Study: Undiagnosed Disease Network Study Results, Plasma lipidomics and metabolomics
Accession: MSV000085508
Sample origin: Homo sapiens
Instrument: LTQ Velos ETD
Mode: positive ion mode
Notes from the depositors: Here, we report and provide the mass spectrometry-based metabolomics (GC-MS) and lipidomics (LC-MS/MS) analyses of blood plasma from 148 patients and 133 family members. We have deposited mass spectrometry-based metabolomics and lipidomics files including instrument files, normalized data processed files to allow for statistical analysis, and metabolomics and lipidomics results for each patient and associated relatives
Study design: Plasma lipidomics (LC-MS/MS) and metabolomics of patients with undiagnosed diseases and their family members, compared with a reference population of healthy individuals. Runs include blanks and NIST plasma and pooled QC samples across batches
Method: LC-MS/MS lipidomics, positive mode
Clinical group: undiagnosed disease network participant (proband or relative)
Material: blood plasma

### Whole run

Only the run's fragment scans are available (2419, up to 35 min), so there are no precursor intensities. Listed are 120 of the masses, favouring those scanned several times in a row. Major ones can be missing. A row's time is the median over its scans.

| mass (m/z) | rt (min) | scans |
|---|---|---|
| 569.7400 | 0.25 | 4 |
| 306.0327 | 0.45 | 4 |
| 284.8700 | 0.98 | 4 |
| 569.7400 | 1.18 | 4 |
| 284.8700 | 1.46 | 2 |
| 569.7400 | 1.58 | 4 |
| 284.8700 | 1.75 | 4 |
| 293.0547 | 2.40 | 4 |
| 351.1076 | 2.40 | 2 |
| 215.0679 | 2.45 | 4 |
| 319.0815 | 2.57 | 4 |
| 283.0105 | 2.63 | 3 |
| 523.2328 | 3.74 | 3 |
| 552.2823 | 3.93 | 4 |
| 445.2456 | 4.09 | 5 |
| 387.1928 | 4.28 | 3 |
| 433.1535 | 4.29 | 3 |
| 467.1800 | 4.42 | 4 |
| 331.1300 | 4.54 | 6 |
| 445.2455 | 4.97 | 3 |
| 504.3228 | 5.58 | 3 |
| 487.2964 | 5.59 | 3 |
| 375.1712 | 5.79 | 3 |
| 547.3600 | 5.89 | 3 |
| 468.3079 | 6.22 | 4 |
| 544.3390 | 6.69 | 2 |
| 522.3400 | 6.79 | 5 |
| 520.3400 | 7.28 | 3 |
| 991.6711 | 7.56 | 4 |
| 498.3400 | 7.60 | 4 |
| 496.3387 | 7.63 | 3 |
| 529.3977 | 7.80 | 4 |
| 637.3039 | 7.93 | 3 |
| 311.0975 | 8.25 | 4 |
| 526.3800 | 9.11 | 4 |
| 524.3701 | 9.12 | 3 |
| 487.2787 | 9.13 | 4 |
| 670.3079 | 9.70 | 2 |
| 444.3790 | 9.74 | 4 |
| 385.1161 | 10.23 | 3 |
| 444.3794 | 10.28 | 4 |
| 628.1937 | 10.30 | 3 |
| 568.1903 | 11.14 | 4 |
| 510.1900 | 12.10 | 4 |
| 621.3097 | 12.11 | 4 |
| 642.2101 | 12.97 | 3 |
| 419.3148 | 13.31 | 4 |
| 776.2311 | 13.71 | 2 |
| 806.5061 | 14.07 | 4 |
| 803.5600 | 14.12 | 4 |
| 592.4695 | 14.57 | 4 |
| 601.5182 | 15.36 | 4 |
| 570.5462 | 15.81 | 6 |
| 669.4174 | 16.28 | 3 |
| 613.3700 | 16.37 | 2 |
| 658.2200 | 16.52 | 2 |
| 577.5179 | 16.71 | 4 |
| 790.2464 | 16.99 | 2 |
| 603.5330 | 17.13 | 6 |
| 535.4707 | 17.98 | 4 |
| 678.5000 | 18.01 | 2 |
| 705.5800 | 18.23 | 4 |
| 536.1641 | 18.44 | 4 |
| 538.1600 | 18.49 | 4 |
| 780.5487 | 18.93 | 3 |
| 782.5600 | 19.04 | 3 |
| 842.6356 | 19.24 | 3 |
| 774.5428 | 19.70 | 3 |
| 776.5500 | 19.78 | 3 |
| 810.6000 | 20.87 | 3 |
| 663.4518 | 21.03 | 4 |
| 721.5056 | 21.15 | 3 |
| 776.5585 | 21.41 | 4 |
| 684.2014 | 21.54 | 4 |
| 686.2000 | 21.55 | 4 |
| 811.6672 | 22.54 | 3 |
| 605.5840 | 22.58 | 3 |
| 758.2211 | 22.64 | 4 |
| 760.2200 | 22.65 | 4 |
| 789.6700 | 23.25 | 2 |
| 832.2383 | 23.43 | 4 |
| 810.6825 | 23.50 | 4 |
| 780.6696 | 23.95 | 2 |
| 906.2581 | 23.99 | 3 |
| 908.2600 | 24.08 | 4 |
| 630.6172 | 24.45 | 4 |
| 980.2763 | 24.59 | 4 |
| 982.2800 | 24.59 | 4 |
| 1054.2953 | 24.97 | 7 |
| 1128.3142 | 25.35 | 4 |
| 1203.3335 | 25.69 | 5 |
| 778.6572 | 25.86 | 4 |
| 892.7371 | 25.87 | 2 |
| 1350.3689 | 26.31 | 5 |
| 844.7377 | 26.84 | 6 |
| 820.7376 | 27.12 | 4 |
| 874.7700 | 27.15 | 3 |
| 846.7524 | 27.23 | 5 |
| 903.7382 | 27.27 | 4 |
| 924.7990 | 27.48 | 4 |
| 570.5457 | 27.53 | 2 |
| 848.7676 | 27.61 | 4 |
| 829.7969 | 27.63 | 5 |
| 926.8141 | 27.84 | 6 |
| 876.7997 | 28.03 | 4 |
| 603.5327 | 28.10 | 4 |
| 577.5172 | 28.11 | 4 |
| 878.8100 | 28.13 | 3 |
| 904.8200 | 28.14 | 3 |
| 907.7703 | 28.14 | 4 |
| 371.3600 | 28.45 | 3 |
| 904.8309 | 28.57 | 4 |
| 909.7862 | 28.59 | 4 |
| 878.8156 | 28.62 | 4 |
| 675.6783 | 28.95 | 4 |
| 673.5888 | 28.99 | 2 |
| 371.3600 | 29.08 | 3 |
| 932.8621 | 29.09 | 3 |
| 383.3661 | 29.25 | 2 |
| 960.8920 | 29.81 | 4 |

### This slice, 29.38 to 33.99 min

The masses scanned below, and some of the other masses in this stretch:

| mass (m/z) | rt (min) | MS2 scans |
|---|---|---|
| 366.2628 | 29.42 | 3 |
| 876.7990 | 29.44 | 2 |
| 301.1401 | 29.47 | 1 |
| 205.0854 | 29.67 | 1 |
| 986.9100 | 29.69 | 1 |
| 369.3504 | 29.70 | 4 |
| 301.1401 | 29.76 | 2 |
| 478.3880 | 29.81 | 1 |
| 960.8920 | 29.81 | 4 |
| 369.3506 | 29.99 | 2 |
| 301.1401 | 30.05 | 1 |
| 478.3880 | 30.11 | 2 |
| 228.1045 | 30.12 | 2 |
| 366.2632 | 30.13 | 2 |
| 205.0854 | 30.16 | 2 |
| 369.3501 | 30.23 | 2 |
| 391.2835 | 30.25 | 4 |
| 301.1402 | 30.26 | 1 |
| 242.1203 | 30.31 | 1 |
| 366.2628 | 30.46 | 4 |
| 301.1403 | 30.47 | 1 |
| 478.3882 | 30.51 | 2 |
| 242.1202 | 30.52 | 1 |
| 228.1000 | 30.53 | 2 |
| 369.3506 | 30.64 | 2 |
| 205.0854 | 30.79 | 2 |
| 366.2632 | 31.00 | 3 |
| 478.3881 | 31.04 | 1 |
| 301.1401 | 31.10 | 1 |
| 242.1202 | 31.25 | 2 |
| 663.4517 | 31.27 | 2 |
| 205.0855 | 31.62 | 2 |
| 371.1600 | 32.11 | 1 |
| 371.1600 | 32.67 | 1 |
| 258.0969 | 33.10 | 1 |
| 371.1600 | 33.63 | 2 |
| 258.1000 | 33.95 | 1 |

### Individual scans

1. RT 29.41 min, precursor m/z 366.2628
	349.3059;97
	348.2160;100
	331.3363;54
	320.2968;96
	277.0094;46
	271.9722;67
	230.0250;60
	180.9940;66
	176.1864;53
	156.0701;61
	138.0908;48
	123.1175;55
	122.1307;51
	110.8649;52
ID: Tentative composition C21H36NO4+. A better scan would help confirm this.

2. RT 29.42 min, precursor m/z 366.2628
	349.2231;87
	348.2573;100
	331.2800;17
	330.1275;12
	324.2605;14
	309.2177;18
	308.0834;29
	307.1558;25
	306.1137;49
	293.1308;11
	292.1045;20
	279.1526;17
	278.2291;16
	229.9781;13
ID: Tentative composition C21H36NO4+. Much of the strong signal is not assigned to this ion.

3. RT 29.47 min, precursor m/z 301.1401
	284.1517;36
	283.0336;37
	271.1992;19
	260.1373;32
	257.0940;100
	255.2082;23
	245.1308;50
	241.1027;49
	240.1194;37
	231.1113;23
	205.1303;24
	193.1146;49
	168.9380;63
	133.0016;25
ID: Tentative composition C16H22NaO4+. A better scan would help confirm this.

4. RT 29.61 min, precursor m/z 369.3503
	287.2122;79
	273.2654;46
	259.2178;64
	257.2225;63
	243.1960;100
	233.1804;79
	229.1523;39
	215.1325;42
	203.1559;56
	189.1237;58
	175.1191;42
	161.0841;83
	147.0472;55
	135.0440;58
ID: Composition C27H45+; not identified further. A better scan would help confirm this. Much of the strong signal is not assigned to this ion.

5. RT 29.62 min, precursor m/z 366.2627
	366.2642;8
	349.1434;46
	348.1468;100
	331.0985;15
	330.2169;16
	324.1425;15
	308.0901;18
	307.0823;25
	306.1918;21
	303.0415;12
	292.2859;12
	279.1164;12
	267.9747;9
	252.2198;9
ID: Tentative composition C21H36NO4+. A better scan would help confirm this. Much of the strong signal is not assigned to this ion.

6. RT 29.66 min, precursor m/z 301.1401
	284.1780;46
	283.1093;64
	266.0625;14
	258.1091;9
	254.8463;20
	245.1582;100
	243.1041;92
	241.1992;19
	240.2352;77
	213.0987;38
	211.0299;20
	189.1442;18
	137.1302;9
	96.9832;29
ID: Tentative composition C16H22NaO4+. A better scan would help confirm this.

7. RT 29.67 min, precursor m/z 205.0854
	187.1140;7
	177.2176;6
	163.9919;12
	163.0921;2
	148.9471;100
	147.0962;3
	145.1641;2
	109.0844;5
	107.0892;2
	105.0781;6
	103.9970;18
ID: Tentative composition C12H13O3+. A better scan would help confirm this. Much of the strong signal is not assigned to this ion.

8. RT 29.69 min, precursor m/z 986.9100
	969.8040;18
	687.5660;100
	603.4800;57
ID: Tentative composition C63H120NO6+. Much of the strong signal is not assigned to this ion.

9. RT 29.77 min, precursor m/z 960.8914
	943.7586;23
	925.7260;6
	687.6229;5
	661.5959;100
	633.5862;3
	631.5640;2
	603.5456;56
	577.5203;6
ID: Composition C61H118NO6+; not identified further. A better scan would help confirm this.

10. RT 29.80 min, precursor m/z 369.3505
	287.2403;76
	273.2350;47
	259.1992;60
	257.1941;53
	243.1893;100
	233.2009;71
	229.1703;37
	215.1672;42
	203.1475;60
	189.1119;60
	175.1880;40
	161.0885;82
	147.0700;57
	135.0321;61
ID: Composition C27H45+; not identified further. A better scan would help confirm this. Much of the strong signal is not assigned to this ion.

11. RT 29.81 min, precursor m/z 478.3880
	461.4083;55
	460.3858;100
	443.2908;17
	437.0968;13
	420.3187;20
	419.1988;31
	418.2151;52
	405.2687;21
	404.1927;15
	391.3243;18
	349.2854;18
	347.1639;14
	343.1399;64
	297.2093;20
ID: Tentative composition C29H52NO4+. A better scan would help confirm this. Much of the strong signal is not assigned to this ion.

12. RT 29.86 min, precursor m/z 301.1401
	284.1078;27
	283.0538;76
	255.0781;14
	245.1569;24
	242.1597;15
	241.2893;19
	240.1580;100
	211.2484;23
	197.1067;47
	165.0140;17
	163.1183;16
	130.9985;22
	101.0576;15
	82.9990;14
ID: Tentative composition C16H22NaO4+. A better scan would help confirm this.

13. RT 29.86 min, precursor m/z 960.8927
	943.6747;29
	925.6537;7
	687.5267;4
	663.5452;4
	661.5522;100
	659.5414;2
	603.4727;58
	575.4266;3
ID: Composition C61H118NO6+; not identified further. A better scan would help confirm this. Much of the strong signal is not assigned to this ion.

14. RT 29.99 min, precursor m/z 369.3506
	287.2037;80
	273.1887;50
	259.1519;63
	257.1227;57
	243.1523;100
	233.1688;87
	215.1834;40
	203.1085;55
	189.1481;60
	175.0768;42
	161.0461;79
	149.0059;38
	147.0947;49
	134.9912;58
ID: Composition C27H45+; not identified further. A better scan would help confirm this. Much of the strong signal is not assigned to this ion.

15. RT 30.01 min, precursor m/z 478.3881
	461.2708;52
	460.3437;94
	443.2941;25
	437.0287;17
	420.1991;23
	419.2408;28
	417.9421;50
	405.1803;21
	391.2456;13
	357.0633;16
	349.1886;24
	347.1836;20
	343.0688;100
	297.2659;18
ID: Tentative composition C29H52NO4+. Much of the strong signal is not assigned to this ion.

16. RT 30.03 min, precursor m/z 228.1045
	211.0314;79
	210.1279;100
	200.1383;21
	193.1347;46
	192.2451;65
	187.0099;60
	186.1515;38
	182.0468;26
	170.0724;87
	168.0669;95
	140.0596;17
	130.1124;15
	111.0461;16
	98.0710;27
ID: Fragments with one fitting formula: 98.0710 C4H8N3+. No formula scored well. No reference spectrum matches.

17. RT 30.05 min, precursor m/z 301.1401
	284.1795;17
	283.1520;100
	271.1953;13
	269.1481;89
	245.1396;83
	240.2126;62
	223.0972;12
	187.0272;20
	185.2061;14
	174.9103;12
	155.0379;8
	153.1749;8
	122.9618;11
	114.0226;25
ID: Tentative composition C16H22NaO4+. A better scan would help confirm this.

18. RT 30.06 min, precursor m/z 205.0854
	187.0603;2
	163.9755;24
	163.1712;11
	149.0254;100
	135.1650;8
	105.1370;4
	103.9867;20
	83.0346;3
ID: Tentative composition C12H13O3+. Much of the strong signal is not assigned to this ion.

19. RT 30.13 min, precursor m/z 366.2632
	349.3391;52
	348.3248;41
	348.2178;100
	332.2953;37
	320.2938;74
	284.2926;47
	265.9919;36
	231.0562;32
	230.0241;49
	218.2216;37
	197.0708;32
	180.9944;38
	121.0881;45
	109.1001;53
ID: Tentative composition C21H36NO4+. A better scan would help confirm this.

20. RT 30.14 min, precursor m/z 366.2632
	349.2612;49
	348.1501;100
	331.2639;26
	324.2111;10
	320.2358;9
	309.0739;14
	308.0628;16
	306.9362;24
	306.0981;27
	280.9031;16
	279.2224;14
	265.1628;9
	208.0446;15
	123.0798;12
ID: Tentative composition C21H36NO4+. Much of the strong signal is not assigned to this ion.

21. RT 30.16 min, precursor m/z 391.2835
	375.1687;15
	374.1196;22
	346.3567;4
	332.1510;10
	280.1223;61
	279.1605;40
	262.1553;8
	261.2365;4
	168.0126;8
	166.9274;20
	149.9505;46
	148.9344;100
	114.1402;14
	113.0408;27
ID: Tentative composition C24H39O4+. Much of the strong signal is not assigned to this ion.

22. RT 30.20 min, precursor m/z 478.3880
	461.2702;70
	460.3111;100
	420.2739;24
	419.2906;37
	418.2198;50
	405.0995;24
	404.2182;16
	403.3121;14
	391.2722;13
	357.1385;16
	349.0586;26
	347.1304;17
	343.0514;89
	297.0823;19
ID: Tentative composition C29H52NO4+. Much of the strong signal is not assigned to this ion.

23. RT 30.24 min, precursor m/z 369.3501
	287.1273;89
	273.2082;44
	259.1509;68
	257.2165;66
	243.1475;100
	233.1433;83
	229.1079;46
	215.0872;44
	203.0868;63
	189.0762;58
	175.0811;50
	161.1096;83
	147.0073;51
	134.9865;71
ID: Composition C27H45+; not identified further. A better scan would help confirm this. Much of the strong signal is not assigned to this ion.

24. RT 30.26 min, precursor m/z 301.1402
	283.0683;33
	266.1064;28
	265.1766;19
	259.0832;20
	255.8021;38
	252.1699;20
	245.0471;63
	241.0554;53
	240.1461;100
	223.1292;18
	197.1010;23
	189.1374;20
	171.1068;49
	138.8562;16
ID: Tentative composition C16H22NaO4+. A better scan would help confirm this.

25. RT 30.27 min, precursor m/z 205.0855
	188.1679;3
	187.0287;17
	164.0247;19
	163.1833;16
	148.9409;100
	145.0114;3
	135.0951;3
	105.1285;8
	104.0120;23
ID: Tentative composition C12H13O3+. A better scan would help confirm this. Much of the strong signal is not assigned to this ion.

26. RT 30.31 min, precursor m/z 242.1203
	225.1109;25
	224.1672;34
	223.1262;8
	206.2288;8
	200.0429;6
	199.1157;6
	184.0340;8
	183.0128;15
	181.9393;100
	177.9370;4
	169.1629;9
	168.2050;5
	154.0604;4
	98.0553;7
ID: Tentative composition C12H20NO2S+. A better scan would help confirm this. Much of the strong signal is not assigned to this ion.

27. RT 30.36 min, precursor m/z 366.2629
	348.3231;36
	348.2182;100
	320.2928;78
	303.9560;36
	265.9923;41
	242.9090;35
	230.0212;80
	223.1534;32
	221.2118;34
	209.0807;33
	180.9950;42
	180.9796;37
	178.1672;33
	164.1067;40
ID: Tentative composition C21H36NO4+. A better scan would help confirm this.

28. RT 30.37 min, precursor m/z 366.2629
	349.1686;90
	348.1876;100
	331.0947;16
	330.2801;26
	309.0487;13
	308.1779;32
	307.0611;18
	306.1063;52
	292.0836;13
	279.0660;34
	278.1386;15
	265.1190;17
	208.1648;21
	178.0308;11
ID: Tentative composition C21H36NO4+. A better scan would help confirm this. Much of the strong signal is not assigned to this ion.

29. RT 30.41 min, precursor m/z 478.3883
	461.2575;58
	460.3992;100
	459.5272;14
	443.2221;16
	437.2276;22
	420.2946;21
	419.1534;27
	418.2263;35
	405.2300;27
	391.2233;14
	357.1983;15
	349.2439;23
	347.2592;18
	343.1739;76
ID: Tentative composition C29H52NO4+. A better scan would help confirm this. Much of the strong signal is not assigned to this ion.

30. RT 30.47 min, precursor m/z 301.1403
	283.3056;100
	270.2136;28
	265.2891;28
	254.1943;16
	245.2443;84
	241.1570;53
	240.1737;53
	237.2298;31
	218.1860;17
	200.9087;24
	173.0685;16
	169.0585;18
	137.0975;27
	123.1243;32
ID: Tentative composition C16H22NaO4+. A better scan would help confirm this.

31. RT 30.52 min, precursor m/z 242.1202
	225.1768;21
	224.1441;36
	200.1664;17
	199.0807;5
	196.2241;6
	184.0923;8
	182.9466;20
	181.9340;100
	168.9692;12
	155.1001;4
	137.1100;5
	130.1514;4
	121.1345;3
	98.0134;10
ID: Tentative composition C12H20NO2S+. A better scan would help confirm this. Much of the strong signal is not assigned to this ion.

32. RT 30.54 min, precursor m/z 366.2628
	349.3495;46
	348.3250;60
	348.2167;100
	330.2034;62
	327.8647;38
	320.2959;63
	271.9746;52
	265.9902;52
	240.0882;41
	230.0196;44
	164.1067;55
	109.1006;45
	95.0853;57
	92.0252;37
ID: Tentative composition C21H36NO4+. A better scan would help confirm this.

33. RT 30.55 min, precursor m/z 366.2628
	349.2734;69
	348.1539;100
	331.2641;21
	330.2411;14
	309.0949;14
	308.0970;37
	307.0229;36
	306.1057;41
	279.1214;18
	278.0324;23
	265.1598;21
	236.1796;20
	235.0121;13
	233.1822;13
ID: Tentative composition C21H36NO4+. A better scan would help confirm this. Much of the strong signal is not assigned to this ion.

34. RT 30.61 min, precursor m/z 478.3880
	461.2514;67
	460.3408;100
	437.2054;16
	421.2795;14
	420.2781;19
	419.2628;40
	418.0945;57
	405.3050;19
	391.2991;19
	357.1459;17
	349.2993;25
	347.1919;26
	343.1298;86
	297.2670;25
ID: Tentative composition C29H52NO4+. Much of the strong signal is not assigned to this ion.

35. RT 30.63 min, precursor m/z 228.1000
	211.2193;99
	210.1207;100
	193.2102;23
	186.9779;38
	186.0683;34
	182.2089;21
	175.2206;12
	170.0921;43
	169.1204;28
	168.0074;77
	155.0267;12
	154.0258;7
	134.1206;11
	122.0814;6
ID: Fragments with one fitting formula: 122.0814 C4H12NO3+. No formula scored well. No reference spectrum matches.

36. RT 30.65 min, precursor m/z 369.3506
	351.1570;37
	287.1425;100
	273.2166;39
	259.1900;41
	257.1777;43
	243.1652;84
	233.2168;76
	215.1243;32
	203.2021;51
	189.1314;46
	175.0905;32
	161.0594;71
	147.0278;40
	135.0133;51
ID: Composition C27H45+; not identified further. A better scan would help confirm this. Much of the strong signal is not assigned to this ion.

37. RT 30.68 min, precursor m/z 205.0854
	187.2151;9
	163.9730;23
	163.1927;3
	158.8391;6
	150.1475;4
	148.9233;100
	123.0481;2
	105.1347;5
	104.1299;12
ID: Tentative composition C12H13O3+. A better scan would help confirm this. Much of the strong signal is not assigned to this ion.

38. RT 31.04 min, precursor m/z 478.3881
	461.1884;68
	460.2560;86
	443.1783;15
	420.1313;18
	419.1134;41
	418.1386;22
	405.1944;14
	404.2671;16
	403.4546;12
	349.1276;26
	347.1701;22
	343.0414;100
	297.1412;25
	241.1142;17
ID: Tentative composition C29H52NO4+. Much of the strong signal is not assigned to this ion.

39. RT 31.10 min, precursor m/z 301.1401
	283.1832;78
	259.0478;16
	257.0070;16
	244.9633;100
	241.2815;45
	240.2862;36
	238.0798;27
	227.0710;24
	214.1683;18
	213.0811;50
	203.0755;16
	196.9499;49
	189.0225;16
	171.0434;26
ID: Tentative composition C16H22NaO4+. A better scan would help confirm this.

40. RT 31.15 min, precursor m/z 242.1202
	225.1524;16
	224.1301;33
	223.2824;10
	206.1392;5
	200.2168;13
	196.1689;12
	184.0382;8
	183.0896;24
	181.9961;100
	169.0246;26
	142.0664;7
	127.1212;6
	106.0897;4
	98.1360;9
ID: Tentative composition C12H20NO2S+. A better scan would help confirm this. Much of the strong signal is not assigned to this ion.

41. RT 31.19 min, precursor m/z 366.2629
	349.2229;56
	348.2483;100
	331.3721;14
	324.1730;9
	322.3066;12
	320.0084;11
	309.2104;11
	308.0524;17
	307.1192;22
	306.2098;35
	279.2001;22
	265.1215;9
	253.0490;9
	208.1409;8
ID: Tentative composition C21H36NO4+.

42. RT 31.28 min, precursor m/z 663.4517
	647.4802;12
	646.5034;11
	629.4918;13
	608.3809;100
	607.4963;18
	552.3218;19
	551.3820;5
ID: Composition C42H64O4P+; not identified further. A better scan would help confirm this. Much of the strong signal is not assigned to this ion.

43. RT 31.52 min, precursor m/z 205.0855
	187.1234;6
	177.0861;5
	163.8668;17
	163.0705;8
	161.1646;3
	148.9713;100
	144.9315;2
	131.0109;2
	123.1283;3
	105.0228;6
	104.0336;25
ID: Tentative composition C12H13O3+. A better scan would help confirm this. Much of the strong signal is not assigned to this ion.

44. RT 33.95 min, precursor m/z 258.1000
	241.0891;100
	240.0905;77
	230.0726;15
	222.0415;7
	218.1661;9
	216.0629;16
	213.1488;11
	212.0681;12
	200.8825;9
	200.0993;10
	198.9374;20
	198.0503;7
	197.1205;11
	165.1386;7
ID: Mass differences fit H2O to 240.0905. Fragments with one fitting formula: 165.1386 C10H17N2+. No formula scored well. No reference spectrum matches.

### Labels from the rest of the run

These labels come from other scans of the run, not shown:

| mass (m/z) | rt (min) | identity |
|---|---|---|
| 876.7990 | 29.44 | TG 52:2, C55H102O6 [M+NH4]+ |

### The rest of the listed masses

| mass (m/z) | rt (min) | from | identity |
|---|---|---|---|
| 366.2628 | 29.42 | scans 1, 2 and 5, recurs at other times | tentatively C21H36NO4+ (perhaps background, or a peak's tail) |
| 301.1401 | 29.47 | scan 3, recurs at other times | tentatively C16H22NaO4+ (perhaps background, or a peak's tail) |
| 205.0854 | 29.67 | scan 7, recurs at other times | tentatively C12H13O3+ (the spectrum may be mixed) (perhaps background, or a peak's tail) |
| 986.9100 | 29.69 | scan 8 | tentatively C63H120NO6+ (the spectrum may be mixed) |
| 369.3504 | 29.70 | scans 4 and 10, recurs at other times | probably C27H45+ (the spectrum may be mixed) (perhaps background, or a peak's tail) |
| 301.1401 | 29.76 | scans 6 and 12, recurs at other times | tentatively C16H22NaO4+ (perhaps background, or a peak's tail) |
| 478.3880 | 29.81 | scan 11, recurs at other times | tentatively C29H52NO4+ (the spectrum may be mixed) (perhaps background, or a peak's tail) |
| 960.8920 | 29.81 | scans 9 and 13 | probably C61H118NO6+ |
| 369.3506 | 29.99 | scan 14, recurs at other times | probably C27H45+ (the spectrum may be mixed) (perhaps background, or a peak's tail) |
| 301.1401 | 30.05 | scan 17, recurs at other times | tentatively C16H22NaO4+ (perhaps background, or a peak's tail) |
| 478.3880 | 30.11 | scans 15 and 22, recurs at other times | tentatively C29H52NO4+ (the spectrum may be mixed) (perhaps background, or a peak's tail) |
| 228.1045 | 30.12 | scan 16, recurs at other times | unknown (perhaps background, or a peak's tail) |
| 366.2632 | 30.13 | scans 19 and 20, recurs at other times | tentatively C21H36NO4+ (perhaps background, or a peak's tail) |
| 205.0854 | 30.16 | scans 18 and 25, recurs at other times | tentatively C12H13O3+ (the spectrum may be mixed) (perhaps background, or a peak's tail) |
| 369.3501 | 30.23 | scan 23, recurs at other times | probably C27H45+ (the spectrum may be mixed) (perhaps background, or a peak's tail) |
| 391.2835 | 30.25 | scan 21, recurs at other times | tentatively C24H39O4+ (the spectrum may be mixed) (perhaps background, or a peak's tail) |
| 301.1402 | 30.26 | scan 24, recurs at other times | tentatively C16H22NaO4+ (perhaps background, or a peak's tail) |
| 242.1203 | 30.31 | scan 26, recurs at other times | tentatively C12H20NO2S+ (the spectrum may be mixed) (perhaps background, or a peak's tail) |
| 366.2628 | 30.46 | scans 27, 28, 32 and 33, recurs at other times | tentatively C21H36NO4+ (perhaps background, or a peak's tail) |
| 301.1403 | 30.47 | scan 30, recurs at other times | tentatively C16H22NaO4+ (perhaps background, or a peak's tail) |
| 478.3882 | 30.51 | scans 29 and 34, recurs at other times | tentatively C29H52NO4+ (the spectrum may be mixed) (perhaps background, or a peak's tail) |
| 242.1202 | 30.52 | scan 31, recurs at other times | tentatively C12H20NO2S+ (the spectrum may be mixed) (perhaps background, or a peak's tail) |
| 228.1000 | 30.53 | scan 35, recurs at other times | unknown (perhaps background, or a peak's tail) |
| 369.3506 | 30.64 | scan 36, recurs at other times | probably C27H45+ (the spectrum may be mixed) (perhaps background, or a peak's tail) |
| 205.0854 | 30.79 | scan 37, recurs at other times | tentatively C12H13O3+ (the spectrum may be mixed) (perhaps background, or a peak's tail) |
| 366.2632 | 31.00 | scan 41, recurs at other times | tentatively C21H36NO4+ (perhaps background, or a peak's tail) |
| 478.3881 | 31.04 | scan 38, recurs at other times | tentatively C29H52NO4+ (the spectrum may be mixed) (perhaps background, or a peak's tail) |
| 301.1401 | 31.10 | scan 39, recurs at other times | tentatively C16H22NaO4+ (perhaps background, or a peak's tail) |
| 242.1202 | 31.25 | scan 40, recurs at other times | tentatively C12H20NO2S+ (the spectrum may be mixed) (perhaps background, or a peak's tail) |
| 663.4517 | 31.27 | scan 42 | probably C42H64O4P+ (the spectrum may be mixed) |
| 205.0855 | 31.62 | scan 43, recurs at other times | tentatively C12H13O3+ (the spectrum may be mixed) (perhaps background, or a peak's tail) |
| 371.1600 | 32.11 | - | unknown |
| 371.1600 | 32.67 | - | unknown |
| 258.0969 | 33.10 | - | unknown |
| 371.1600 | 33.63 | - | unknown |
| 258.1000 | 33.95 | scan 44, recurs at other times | unknown (perhaps background, or a peak's tail) |